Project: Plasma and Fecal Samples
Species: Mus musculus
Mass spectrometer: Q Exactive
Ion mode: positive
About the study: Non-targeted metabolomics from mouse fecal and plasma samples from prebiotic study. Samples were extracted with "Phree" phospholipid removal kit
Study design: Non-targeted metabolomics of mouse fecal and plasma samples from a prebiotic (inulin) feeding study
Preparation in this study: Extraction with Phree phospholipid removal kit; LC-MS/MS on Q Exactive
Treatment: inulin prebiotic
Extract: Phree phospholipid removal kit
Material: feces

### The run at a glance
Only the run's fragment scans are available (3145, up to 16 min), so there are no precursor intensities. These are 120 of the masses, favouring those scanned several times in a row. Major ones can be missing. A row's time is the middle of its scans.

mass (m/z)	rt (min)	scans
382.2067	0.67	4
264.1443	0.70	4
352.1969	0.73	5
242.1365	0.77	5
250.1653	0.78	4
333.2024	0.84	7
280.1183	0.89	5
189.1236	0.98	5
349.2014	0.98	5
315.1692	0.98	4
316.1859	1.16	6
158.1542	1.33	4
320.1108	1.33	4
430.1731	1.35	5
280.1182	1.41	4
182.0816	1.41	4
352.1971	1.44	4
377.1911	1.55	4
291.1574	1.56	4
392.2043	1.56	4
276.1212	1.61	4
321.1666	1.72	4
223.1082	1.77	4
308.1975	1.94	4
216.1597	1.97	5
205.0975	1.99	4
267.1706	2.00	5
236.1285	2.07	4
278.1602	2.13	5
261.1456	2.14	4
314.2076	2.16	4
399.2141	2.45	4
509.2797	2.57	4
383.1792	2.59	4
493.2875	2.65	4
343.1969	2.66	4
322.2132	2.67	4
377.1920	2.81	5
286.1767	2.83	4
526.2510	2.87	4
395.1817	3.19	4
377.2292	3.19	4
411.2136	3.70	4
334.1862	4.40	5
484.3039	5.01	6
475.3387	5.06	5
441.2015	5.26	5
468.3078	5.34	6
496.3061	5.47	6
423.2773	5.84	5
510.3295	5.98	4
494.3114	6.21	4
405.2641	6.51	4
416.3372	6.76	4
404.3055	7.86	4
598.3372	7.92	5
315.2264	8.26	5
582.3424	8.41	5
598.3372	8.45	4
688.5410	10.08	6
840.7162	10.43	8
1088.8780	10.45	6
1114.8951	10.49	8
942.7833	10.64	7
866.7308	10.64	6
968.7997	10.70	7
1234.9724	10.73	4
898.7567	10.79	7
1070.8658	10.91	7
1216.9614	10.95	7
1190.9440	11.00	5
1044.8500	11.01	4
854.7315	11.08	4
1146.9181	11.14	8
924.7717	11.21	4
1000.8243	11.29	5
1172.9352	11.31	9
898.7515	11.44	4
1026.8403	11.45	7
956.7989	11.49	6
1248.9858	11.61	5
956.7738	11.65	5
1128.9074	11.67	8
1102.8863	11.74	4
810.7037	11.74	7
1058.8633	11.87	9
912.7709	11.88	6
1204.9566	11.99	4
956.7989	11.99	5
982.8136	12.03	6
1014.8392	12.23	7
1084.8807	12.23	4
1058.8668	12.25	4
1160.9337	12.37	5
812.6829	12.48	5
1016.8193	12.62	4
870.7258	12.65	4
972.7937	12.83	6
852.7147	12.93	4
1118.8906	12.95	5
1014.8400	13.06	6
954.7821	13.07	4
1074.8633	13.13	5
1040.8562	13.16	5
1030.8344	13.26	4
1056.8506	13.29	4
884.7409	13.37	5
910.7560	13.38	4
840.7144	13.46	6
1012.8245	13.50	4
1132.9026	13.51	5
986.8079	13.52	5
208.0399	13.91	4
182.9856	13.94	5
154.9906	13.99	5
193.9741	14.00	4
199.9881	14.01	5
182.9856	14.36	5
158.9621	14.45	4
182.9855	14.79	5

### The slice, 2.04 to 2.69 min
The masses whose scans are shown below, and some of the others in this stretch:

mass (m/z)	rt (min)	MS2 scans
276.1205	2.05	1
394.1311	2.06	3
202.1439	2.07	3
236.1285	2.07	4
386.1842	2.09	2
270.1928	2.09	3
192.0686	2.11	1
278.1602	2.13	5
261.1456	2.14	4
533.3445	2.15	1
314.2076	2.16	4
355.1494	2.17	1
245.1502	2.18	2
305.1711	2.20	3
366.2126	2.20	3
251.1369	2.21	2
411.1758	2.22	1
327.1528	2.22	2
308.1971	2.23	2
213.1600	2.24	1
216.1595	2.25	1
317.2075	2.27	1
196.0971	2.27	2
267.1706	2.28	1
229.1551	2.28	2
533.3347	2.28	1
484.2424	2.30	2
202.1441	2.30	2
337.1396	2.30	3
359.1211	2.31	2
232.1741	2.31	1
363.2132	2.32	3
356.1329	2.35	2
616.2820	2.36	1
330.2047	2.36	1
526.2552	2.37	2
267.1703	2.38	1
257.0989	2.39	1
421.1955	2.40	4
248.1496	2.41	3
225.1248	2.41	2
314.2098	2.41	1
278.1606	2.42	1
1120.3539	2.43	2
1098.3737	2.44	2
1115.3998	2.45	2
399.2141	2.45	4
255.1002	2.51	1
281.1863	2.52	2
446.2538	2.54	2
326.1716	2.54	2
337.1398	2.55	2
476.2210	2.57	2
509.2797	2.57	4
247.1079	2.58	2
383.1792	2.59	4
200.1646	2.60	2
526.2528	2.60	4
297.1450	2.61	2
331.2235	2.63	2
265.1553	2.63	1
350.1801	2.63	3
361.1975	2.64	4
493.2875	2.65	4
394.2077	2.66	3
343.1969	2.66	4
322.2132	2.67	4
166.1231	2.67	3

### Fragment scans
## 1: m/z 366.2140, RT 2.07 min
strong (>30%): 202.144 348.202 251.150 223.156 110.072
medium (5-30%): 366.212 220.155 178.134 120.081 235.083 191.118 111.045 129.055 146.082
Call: Formula candidates: C16H32NO8+ 0.33. Small ions: 146.082 C6H12NO3+, 129.055 C6H9O3+, 120.081 C8H10N+, 111.045 C6H7O2+.

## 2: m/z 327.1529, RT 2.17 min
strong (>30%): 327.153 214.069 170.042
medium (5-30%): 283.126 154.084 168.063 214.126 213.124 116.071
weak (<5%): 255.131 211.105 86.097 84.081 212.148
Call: Assigned ions: 214.069 C7H13NNaO5+, 170.042 C5H9NNaO4+. Ion C13H24N2NaO6+, likely [M+Na]+ of C13H24N2O6; structure open.

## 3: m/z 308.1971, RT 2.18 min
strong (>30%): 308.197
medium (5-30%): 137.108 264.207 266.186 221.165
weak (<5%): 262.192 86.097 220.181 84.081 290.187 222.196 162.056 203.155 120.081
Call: Ion C16H26N3O3+, likely [M+H]+ of C16H25N3O3; structure open. A better scan would help confirm this.
Structure candidates for C16H25N3O3 [M+H]+, most likely first:
  CC(=O)NC(CCCCNCCCc1cccnc1)C(=O)O (in silico) (0.13)
  CC(=O)NC(CCCCN=c1cc(C)n(C)c(C)c1)C(=O)O (in silico) (0.03)
  other (0.84)

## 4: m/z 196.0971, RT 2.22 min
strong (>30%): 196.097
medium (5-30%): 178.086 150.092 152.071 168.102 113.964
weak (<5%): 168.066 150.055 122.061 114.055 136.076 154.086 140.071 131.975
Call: Peaks explained: 178.086 C10H12NO2+, 150.092 C9H12NO+. Ion formula C10H14NO3+; adduct and structure open.

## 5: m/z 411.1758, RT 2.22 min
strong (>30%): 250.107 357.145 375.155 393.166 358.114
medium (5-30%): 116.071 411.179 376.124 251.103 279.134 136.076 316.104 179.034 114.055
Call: Assigned ions: 357.145 C19H21N2O5+, 250.107 C13H16NO4+. Tentative composition C19H27N2O8+.
Structure candidates for C19H26N2O8 [M+H]+, most likely first:
  O=C(O)C1CCCN1C(=O)C(Cc1ccc(O)cc1)NCC1(O)OCC(O)C1O (in silico) (0.15)
  other (0.85)

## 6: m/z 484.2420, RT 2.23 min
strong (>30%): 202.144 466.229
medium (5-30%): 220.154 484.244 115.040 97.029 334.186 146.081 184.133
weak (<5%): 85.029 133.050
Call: Small ions: 146.081 C6H12NO3+, 115.040 C5H7O3+, 97.029 C5H5O2+.

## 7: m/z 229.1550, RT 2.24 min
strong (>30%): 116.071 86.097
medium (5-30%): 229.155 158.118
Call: Peaks explained: 158.118 C8H16NO2+, 116.071 C5H10NO2+, 86.097 C5H12N+. Tentatively H-Ile-Pro-OH, CCC(C)C(N)C(=O)N1CCCC1C(=O)O or a related isomer (C11H20N2O3, [M+H]+). Likely class: Carboxylic acids and derivatives.
Structure candidates for C11H20N2O3 [M+H]+, most likely first:
  H-Ile-Pro-OH, CCC(C)C(N)C(=O)N1CCCC1C(=O)O (0.39)
  Leucylproline, CC(C)CC(N)C(=O)N1CCCC1C(=O)O (0.28)
  other (0.33)

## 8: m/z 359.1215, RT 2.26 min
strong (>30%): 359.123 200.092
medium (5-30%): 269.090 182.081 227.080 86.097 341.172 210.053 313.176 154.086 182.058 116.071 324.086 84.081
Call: Ion C16H20N2NaO6+, likely [M+Na]+ of C16H20N2O6; structure open. Another ion of the same compound would help confirm this.

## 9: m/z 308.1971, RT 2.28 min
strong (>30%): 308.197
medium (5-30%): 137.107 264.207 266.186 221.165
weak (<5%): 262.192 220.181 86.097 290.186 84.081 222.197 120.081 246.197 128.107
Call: Ion C16H26N3O3+, likely [M+H]+ of C16H25N3O3; structure open. Likely class: Carboxylic acids and derivatives. A better scan would help confirm this.
Structure candidates for C16H25N3O3 [M+H]+, most likely first:
  CC(=O)NC(CCCCNCCCc1cccnc1)C(=O)O (in silico) (0.13)
  CC(=O)NC(CCCCN=c1cc(C)n(C)c(C)c1)C(=O)O (in silico) (0.03)
  other (0.84)

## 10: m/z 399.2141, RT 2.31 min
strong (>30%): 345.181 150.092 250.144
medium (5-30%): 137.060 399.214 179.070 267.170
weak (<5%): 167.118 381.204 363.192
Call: Formula candidates: C19H31N2O7+ 0.30.

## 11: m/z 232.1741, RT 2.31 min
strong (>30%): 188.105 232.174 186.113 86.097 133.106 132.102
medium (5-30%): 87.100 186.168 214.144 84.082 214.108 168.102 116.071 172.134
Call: Tentative composition C11H23N2O3+. The selected precursor is its M+1 isotope peak.

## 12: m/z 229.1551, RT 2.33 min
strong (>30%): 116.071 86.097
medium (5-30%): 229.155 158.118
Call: Assigned ions: 116.071 C5H10NO2+, 86.097 C5H12N+. Tentatively H-Ile-Pro-OH, CCC(C)C(N)C(=O)N1CCCC1C(=O)O or a related isomer (C11H20N2O3, [M+H]+).
Structure candidates for C11H20N2O3 [M+H]+, most likely first:
  H-Ile-Pro-OH, CCC(C)C(N)C(=O)N1CCCC1C(=O)O (0.35)
  Leucylproline, CC(C)CC(N)C(=O)N1CCCC1C(=O)O (0.15)
  other (0.50)

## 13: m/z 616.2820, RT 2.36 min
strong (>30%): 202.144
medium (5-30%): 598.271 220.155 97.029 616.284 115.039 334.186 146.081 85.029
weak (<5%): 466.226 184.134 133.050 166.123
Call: Formula candidates: C25H46NO16+ 0.76; C36H43NO6P+ 0.19. Assuming C25H46NO16+: assigned ions: 598.271 C25H44NO15+, 220.155 C10H22NO4+, 202.144 C10H20NO3+. Precursor loses H2O to 598.271.

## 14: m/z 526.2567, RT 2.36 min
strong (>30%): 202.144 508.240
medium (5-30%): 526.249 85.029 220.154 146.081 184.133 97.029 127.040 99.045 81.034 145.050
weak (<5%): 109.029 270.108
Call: Small ions: 146.081 C6H12NO3+, 127.040 C6H7O3+, 99.045 C5H7O2+, 97.029 C5H5O2+, 85.029 C4H5O2+.

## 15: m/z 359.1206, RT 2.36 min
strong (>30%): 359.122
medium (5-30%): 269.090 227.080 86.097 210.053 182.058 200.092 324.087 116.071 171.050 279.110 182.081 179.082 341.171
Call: Ion C16H20N2NaO6+, likely [M+Na]+ of C16H20N2O6; structure open. Another ion of the same compound would help confirm this.

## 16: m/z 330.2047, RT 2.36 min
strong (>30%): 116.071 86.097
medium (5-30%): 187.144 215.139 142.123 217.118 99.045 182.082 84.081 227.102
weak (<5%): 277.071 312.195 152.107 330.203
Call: Assigned ions: 215.139 C10H19N2O3+, 187.144 C9H19N2O2+, 116.071 C5H10NO2+, 86.097 C5H12N+. Tentatively Ile-Thr-Pro, CCC(C)C(N)C(=O)NC(C(=O)N1CCCC1C(=O)O)C(C)O or a related isomer (C15H27N3O5, [M+H]+).
Structure candidates for C15H27N3O5 [M+H]+, most likely first:
  Ile-Thr-Pro, CCC(C)C(N)C(=O)NC(C(=O)N1CCCC1C(=O)O)C(C)O (0.25)
  Leu-Thr-Pro, CC(C)CC(N)C(=O)NC(C(=O)N1CCCC1C(=O)O)C(C)O (0.13)
  other (0.62)

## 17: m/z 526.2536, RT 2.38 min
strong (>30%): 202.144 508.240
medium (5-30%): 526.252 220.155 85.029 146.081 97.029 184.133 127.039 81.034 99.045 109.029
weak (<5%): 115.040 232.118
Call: Small ions: 146.081 C6H12NO3+, 127.039 C6H7O3+, 97.029 C5H5O2+, 85.029 C4H5O2+, 81.034 C5H5O+.

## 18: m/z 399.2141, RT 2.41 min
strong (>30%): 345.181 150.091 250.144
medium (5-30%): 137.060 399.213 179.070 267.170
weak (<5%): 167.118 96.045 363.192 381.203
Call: Formula candidates: C19H31N2O7+ 0.33.

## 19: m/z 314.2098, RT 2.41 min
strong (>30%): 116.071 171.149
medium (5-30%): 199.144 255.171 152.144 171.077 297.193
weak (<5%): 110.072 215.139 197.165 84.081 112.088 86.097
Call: Fragment formulas: 255.171 C13H23N2O3+, 199.144 C10H19N2O2+, 171.149 C9H19N2O+, 116.071 C5H10NO2+. Tentatively Val-Val-Pro, CC(C)C(N)C(=O)NC(C(=O)N1CCCC1C(=O)O)C(C)C or a related isomer (C15H27N3O4, [M+H]+).

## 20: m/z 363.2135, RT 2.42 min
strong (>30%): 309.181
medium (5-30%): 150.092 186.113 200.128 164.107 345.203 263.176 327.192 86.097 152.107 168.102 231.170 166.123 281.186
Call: Assigned product ions: 345.203 C16H29N2O6+, 309.181 C16H25N2O4+, 200.128 C10H18NO3+, 186.113 C9H16NO3+, 164.107 C10H14NO+, 150.092 C9H12NO+. Ion C16H31N2O7+, likely [M+H]+ of C16H30N2O7; structure open.

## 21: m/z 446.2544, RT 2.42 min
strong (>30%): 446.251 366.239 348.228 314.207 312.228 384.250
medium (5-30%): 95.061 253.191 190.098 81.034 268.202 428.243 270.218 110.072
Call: Small ions: 95.061 C5H7N2+, 81.034 C5H5O+.

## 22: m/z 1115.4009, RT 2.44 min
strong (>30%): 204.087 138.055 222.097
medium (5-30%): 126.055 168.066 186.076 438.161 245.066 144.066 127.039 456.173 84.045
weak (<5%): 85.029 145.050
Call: Small ions: 144.066 C6H10NO3+, 138.055 C7H8NO2+, 127.039 C6H7O3+, 126.055 C6H8NO2+, 84.045 C4H6NO+.

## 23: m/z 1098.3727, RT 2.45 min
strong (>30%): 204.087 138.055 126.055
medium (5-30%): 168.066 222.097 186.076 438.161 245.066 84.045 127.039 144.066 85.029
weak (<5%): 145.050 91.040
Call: Small ions: 144.066 C6H10NO3+, 138.055 C7H8NO2+, 127.039 C6H7O3+, 126.055 C6H8NO2+, 84.045 C4H6NO+.

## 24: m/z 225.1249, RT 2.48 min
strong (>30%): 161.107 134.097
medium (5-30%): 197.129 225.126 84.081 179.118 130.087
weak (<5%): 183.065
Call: Fragment formulas: 197.129 C10H17N2O2+, 179.118 C10H15N2O+, 161.107 C10H13N2+, 134.097 C9H12N+, 130.087 C6H12NO2+, 84.081 C5H10N+. [M+H]+ of C11H16N2O3; best candidate, uncertain: 2-amino-6-(2-formylpyrrol-1-yl)hexanoic acid, NC(CCCCn1cccc1C=O)C(=O)O.
Structure candidates for C11H16N2O3 [M+H]+, most likely first:
  2-amino-6-(2-formylpyrrol-1-yl)hexanoic acid, NC(CCCCn1cccc1C=O)C(=O)O (0.53)
  other (0.47)

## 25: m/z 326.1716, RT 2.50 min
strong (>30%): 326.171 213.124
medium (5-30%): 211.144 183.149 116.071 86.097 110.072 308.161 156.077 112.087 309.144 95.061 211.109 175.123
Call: Fragments: 213.124 C10H17N2O3+, 211.144 C11H19N2O2+, 183.149 C10H19N2O+, 116.071 C5H10NO2+. Tentatively O=C(O)C1CCCN1C(=O)C1CCCN1C(=O)C1CC(O)CN1 or a related isomer (C15H23N3O5, [M+H]+).

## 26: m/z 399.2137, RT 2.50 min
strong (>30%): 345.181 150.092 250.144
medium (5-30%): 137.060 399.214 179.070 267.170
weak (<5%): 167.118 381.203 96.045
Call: Formula candidates: C19H31N2O7+ 0.60. Top candidate: [M+H]+ of C19H30N2O7. Assuming C19H31N2O7+: fragments: 345.181 C19H25N2O4+, 250.144 C14H20NO3+, 150.092 C9H12NO+, 137.060 C8H9O2+. Precursor loses 3 H2O to 345.181.

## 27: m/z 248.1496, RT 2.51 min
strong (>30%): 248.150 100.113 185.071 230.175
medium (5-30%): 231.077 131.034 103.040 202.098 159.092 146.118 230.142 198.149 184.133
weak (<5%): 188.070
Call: Ion formula C11H22NO5+; adduct and structure open. A better scan would help confirm this.

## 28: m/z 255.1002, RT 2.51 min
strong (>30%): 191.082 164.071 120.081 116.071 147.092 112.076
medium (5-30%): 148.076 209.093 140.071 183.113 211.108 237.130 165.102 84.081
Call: Small ions: 147.092 C9H11N2+, 120.081 C8H10N+, 116.071 C5H10NO2+, 112.076 C6H10NO+, 84.081 C5H10N+. Possible markers: 120.081 (phenylalanine immonium).

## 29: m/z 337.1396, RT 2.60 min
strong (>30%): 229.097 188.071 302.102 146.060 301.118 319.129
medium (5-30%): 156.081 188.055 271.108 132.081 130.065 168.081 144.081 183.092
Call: Assigned product ions: 302.102 C16H16NO5+, 229.097 C13H13N2O2+, 188.071 C11H10NO2+, 146.060 C9H8NO+. Ion C16H21N2O6+, likely [M+H]+ of C16H20N2O6; structure open.
Structure candidates for C16H20N2O6 [M+H]+, most likely first:
  NC(Cc1cn(C2OCC(O)C(O)C2O)c2ccccc12)C(=O)O (0.08)
  NC(Cc1c(C2OCC(O)C(O)C2O)[nH]c2ccccc12)C(=O)O (0.08)
  NC(Cc1cn(C2OC(CO)C(O)C2O)c2ccccc12)C(=O)O (in silico) (0.05)
  O=C(O)C1Cc2c([nH]c3ccccc23)C(C(O)C(O)C(O)CO)N1 (0.05)
  other (0.74)

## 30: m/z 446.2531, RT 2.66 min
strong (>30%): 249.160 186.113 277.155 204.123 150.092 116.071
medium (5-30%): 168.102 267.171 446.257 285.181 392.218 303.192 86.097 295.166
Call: Small ions: 116.071 C5H10NO2+, 86.097 C5H12N+.

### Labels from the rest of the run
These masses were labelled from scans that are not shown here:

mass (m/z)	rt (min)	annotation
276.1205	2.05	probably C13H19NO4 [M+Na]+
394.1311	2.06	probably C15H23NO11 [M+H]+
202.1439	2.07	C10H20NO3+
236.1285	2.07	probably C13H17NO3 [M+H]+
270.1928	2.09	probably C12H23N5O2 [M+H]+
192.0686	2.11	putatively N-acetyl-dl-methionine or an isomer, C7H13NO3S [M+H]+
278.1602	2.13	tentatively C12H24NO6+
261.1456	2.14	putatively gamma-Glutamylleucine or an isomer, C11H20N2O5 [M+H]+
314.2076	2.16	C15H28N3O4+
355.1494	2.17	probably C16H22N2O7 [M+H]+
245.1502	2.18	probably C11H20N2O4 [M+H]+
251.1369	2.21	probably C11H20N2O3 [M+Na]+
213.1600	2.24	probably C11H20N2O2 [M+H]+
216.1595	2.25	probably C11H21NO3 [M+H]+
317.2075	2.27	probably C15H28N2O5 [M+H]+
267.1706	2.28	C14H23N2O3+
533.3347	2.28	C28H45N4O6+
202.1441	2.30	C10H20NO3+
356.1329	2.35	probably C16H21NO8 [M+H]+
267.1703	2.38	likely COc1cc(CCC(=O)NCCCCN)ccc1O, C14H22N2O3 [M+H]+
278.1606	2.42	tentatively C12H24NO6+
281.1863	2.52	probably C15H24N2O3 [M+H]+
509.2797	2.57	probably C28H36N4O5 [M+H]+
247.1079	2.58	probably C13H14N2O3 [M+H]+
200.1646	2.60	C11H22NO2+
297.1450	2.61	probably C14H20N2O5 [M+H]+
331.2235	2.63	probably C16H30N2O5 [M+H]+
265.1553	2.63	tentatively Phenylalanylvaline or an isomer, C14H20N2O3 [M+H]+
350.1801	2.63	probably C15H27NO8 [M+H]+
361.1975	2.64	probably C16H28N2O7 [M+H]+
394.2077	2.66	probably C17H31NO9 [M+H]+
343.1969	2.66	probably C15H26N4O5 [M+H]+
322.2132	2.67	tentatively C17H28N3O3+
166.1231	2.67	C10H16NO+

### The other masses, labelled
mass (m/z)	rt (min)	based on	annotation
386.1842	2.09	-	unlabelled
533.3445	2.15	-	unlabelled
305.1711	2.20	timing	probably [M+H]+ of the molecule that gives 327.1528 (C13H24N2O6)
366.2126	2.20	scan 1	unlabelled
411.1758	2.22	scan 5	tentatively C19H27N2O8+
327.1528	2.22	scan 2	probably C13H24N2O6 [M+Na]+
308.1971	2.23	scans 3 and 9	probably C16H25N3O3 [M+H]+
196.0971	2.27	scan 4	C10H14NO3+
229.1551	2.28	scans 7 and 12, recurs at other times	tentatively H-Ile-Pro-OH or an isomer, C11H20N2O3 [M+H]+ (perhaps background, or a peak's tail)
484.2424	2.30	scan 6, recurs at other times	unlabelled (perhaps background, or a peak's tail)
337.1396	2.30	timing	probably [M+H]+ of the molecule that gives 359.1211 (C16H20N2O6)
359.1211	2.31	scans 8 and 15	probably C16H20N2O6 [M+Na]+
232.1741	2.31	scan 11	perhaps an isotope peak of C11H23N2O3+
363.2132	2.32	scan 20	probably C16H30N2O7 [M+H]+
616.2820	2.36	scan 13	unlabelled
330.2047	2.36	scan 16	tentatively Ile-Thr-Pro or an isomer, C15H27N3O5 [M+H]+
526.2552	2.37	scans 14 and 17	unlabelled
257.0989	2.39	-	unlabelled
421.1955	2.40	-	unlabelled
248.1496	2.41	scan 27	probably C11H22NO5+
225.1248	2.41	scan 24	tentatively 2-amino-6-(2-formylpyrrol-1-yl)hexanoic acid, C11H16N2O3 [M+H]+
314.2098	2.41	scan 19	tentatively Val-Val-Pro or an isomer, C15H27N3O4 [M+H]+
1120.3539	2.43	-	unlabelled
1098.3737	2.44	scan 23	unlabelled
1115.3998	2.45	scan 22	unlabelled
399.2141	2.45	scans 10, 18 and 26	unlabelled
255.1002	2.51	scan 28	unlabelled
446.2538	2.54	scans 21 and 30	unlabelled
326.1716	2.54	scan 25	tentatively O=C(O)C1CCCN1C(=O)C1CCCN1C(=O)C1CC(O)CN1 or an isomer, C15H23N3O5 [M+H]+
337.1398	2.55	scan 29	probably C16H20N2O6 [M+H]+
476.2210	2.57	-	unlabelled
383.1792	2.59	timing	probably [M+Na]+ of the molecule that gives 361.1975 (C16H28N2O7)
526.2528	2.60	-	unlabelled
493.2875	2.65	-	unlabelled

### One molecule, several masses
- At 2.22 min, 2 masses probably come from one molecule, C13H24N2O6: 327.1528 [M+Na]+ and 305.1711 [M+H]+.
- At 2.31 min, 2 masses probably come from one molecule, C16H20N2O6: 359.1211 [M+Na]+ and 337.1396 [M+H]+.
- At 2.64 min, 2 masses probably come from one molecule, C16H28N2O7: 361.1975 [M+H]+ and 383.1792 [M+Na]+.